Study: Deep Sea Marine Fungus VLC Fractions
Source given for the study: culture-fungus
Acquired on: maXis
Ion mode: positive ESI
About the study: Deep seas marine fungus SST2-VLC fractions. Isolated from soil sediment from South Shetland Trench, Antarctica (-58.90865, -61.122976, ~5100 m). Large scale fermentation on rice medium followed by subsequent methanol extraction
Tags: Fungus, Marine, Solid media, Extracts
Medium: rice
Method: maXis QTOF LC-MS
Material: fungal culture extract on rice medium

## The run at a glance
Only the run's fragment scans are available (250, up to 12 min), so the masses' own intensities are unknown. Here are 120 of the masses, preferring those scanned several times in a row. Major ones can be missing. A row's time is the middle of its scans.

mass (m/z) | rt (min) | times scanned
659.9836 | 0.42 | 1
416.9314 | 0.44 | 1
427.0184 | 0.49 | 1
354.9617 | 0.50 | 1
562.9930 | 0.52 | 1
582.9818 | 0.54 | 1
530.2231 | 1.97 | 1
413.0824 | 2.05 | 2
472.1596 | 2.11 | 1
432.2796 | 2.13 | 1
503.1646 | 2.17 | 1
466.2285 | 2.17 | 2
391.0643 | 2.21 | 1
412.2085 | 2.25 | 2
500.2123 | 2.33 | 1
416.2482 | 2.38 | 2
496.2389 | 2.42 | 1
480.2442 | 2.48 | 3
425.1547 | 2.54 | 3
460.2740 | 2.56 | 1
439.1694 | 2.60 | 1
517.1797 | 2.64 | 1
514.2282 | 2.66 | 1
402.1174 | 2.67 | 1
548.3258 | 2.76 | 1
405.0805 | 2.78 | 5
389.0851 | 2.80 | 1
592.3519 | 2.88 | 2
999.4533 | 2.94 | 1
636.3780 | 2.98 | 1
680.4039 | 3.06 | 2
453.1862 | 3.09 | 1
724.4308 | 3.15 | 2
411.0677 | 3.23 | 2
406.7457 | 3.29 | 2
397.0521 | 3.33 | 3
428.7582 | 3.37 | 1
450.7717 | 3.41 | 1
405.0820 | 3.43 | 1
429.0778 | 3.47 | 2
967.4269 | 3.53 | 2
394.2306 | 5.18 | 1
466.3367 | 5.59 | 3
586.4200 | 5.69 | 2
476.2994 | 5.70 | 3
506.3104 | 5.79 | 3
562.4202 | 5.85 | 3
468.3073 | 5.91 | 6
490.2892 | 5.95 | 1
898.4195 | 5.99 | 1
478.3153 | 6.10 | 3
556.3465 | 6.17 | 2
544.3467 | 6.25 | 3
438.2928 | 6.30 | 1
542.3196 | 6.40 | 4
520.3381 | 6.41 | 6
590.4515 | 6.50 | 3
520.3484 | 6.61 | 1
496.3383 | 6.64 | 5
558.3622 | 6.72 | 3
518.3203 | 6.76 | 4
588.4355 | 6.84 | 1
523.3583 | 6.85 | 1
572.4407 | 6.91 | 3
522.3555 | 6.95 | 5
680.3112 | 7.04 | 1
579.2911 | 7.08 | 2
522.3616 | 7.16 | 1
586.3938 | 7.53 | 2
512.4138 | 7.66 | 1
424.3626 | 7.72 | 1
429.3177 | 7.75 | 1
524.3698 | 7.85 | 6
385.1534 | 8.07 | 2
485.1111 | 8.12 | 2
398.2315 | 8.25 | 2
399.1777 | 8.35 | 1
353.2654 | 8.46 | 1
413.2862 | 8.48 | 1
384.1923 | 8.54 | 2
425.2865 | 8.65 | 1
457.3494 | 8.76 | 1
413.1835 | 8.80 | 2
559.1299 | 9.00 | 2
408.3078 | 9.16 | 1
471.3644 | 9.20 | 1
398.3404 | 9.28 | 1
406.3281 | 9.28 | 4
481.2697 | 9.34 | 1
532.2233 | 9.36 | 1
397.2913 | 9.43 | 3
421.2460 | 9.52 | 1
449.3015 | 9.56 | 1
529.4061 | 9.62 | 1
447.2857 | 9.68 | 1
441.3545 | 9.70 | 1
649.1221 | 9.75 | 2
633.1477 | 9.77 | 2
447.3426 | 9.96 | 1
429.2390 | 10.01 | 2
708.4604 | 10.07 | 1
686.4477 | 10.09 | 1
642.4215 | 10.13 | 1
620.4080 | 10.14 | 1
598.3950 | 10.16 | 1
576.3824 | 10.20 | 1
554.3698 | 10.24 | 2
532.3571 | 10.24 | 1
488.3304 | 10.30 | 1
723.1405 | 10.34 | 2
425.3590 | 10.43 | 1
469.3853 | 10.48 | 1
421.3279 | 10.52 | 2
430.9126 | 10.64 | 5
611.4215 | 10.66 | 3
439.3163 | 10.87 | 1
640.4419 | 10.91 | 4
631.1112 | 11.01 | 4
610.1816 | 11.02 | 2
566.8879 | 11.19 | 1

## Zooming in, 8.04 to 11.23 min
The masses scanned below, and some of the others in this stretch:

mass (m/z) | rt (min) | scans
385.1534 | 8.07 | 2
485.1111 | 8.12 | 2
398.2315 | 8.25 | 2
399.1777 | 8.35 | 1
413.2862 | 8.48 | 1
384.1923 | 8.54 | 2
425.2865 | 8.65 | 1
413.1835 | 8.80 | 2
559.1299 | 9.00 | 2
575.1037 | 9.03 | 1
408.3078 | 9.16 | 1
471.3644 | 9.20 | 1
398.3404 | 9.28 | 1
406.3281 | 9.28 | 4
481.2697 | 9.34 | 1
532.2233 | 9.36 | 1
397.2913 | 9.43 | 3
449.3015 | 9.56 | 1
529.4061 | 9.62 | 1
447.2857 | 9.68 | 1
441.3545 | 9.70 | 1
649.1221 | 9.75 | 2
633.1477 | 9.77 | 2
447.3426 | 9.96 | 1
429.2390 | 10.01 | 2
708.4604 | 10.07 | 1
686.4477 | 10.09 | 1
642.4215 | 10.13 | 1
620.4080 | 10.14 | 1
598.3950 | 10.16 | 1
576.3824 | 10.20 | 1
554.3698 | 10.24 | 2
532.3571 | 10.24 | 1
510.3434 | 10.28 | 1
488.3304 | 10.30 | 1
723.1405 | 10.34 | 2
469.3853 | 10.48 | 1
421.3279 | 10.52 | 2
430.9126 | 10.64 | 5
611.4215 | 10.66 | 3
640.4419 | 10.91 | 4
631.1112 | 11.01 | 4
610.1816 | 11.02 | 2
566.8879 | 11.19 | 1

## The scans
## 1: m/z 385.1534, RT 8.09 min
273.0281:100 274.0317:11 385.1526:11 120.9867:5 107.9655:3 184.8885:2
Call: [M+Na]+ of C20H27O4P, probably 2-Ethylhexyl diphenyl phosphate, CCCCC(CC)COP(=O)(Oc1ccccc1)Oc1ccccc1. Confidence 0.79. Class: Organic phosphoric acids and derivatives. This scan alone may not settle the call.
Peaks: 385.1526 precursor | 273.0281 C12H11NaO4P+
Possible structures for C20H27O4P [M+Na]+ (probability): 2-Ethylhexyl diphenyl phosphate, CCCCC(CC)COP(=O)(Oc1ccccc1)Oc1ccccc1 0.79 | something else 0.21

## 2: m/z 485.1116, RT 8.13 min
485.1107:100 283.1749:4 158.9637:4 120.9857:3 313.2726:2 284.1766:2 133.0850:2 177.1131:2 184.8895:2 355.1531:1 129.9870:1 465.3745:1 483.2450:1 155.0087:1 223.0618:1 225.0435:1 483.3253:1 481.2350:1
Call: Fragments with one fitting formula: 133.0850 C6H13O3+. Often a marker: 133.0850 (polyethylene glycol unit); isomers are possible.

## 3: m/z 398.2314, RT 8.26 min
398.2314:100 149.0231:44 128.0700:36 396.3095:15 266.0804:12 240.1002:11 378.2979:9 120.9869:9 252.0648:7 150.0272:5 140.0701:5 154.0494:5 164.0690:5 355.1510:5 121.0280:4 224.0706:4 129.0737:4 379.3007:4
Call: [M+H]+ of C24H31NO4: Diethylamino hydroxybenzoyl hexyl benzoate, CCCCCCOC(=O)c1ccccc1C(=O)c1ccc(N(CC)CC)cc1O, or an isomer much like it. Confidence 0.91.
Peaks: 398.2314 precursor | 240.1002 C15H14NO2+ | 224.0706 C14H10NO2+ | 154.0494 C7H8NO3+ | 149.0231 C8H5O3+ | 140.0701 C7H10NO2+ | 128.0700 C6H10NO2+ | 121.0280 C7H5O2+
Possible structures for C24H31NO4 [M+H]+ (probability): Diethylamino hydroxybenzoyl hexyl benzoate, CCCCCCOC(=O)c1ccccc1C(=O)c1ccc(N(CC)CC)cc1O 0.31 | something else 0.69

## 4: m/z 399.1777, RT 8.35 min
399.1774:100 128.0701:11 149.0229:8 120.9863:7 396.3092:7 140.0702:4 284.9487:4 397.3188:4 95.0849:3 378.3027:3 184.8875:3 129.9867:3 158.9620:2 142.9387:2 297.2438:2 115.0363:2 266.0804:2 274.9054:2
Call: Fragments with one fitting formula: 140.0702 C7H10NO2+, 128.0701 C6H10NO2+, 95.0849 C7H11+.

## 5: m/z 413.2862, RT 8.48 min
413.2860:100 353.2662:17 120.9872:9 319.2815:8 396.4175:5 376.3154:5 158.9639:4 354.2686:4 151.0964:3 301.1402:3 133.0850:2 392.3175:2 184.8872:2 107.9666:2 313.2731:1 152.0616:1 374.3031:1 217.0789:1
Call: Losses from the precursor: C2H4O2 to 353.2662. Fragments with one fitting formula: 151.0964 C6H15O4+, 133.0850 C6H13O3+.

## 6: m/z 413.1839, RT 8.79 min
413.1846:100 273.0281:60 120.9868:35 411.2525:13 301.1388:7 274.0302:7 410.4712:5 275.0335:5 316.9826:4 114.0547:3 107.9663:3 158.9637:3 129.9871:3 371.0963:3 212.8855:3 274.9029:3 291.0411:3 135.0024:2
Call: Tentatively Isodecyl diphenyl phosphate, CC(C)CCCCCCCOP(=O)(Oc1ccccc1)Oc1ccccc1 (C22H31O4P, [M+Na]+).

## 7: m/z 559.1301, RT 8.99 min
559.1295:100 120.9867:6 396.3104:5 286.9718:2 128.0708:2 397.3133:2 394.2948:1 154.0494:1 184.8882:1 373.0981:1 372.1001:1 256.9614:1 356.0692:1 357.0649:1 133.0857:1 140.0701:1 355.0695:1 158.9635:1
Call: Fragments with one fitting formula: 154.0494 C7H8NO3+, 140.0701 C7H10NO2+, 133.0857 C6H13O3+.

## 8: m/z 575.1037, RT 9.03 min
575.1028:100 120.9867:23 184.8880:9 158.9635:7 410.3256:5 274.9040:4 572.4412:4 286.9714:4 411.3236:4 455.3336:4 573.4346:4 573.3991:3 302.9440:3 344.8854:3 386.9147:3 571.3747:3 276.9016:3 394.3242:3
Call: Not annotated.

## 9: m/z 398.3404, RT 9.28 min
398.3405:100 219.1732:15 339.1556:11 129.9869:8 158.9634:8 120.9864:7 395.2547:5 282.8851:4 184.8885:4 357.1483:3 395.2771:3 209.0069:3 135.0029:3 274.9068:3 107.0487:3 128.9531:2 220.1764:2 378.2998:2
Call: Tentative composition C27H44NO+.

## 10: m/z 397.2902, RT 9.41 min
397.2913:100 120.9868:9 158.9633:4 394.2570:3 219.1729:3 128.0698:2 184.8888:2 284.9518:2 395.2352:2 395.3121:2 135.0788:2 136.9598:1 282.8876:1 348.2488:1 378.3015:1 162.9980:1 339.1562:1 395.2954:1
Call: Fragments with one fitting formula: 128.0698 C6H10NO2+.

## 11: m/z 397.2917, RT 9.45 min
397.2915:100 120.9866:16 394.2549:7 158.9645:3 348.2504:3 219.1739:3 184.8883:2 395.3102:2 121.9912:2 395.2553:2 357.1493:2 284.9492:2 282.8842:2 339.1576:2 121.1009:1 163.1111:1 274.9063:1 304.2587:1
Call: Fragments with one fitting formula: 163.1111 C11H15O+, 121.1009 C9H13+.

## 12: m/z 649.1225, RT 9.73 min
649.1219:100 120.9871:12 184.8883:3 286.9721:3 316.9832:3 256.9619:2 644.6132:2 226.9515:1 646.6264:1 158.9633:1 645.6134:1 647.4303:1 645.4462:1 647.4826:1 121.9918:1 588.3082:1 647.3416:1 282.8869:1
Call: Likely inorganic or metal-containing ion. Confidence 0.80.

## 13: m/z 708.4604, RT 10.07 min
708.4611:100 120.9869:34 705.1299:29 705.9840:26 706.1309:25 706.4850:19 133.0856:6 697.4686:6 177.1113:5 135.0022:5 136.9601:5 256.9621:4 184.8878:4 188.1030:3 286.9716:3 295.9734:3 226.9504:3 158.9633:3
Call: Fragments with one fitting formula: 133.0856 C6H13O3+. Often a marker: 133.0856 (polyethylene glycol unit); isomers are possible.

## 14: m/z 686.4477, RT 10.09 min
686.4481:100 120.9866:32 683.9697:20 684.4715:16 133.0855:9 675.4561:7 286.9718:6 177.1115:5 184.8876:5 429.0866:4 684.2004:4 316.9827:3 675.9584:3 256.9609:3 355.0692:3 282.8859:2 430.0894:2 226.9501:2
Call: Fragments with one fitting formula: 133.0855 C6H13O3+. Often a marker: 133.0855 (polyethylene glycol unit); isomers are possible.

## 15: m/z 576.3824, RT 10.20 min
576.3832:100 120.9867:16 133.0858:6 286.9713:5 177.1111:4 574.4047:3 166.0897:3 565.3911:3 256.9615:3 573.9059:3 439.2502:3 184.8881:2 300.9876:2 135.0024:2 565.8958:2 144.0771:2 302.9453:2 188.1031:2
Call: Fragments with one fitting formula: 133.0858 C6H13O3+. Often a marker: 133.0858 (polyethylene glycol unit); isomers are possible.

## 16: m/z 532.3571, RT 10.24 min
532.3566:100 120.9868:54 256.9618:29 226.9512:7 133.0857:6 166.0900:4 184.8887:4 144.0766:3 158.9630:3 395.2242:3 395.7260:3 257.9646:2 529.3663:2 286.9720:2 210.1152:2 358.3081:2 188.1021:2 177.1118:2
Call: Fragments with one fitting formula: 144.0766 C5H10N3O2+, 133.0857 C6H13O3+.

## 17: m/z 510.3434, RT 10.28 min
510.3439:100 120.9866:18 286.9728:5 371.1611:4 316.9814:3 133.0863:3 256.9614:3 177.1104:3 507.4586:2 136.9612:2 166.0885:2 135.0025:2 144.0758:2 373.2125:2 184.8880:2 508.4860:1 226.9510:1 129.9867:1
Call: Fragments with one fitting formula: 144.0758 C5H10N3O2+.

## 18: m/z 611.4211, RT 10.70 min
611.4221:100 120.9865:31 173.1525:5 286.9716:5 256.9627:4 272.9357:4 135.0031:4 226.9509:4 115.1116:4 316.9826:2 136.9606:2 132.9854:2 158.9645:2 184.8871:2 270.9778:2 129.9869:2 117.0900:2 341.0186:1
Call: Fragments with one fitting formula: 173.1525 C10H21O2+, 115.1116 C7H15O+.

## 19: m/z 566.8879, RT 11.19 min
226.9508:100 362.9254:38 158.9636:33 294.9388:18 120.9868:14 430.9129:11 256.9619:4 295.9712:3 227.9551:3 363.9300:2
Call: Likely salt cluster ion. Confidence 0.80.

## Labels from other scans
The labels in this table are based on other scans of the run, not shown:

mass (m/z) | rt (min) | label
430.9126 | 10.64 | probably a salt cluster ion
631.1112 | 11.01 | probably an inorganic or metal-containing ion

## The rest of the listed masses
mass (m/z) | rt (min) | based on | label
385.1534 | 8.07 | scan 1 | likely 2-Ethylhexyl diphenyl phosphate, C20H27O4P [M+Na]+, usually a lab contaminant
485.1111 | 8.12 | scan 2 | unknown
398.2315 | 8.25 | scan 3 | Diethylamino hydroxybenzoyl hexyl benzoate or an isomer, C24H31NO4 [M+H]+
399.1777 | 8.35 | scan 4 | unknown
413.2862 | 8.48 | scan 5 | unknown
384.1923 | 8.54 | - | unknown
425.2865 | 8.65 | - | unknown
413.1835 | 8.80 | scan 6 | tentatively Isodecyl diphenyl phosphate, C22H31O4P [M+Na]+, usually a lab contaminant
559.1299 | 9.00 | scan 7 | unknown
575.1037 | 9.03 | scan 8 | unknown
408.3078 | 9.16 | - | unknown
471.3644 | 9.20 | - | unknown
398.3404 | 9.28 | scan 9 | tentatively C27H44NO+
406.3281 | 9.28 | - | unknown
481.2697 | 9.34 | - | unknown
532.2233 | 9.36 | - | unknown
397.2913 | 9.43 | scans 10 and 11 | unknown
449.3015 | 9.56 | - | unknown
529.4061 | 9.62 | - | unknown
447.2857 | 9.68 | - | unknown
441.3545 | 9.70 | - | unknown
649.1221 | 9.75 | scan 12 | probably an inorganic or metal-containing ion
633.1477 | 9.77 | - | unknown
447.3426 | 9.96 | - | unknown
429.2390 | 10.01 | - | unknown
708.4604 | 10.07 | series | likely an ethoxylated polymer, in a series 44.026 Da apart in neutral mass
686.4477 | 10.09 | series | likely an ethoxylated polymer, in a series 44.026 Da apart in neutral mass
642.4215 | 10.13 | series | likely an ethoxylated polymer, in a series 44.026 Da apart in neutral mass
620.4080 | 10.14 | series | likely an ethoxylated polymer, in a series 44.026 Da apart in neutral mass
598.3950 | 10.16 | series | likely an ethoxylated polymer, in a series 44.026 Da apart in neutral mass
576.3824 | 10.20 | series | likely an ethoxylated polymer, in a series 44.026 Da apart in neutral mass
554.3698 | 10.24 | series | likely an ethoxylated polymer, in a series 44.026 Da apart in neutral mass
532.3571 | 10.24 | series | likely an ethoxylated polymer, in a series 44.026 Da apart in neutral mass
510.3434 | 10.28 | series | likely an ethoxylated polymer, in a series 44.026 Da apart in neutral mass
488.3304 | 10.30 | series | likely an ethoxylated polymer, in a series 44.026 Da apart in neutral mass
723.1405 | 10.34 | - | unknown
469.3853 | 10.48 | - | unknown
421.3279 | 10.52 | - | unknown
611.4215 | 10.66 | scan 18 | unknown
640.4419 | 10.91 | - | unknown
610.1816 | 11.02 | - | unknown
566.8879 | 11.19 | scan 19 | probably a salt cluster ion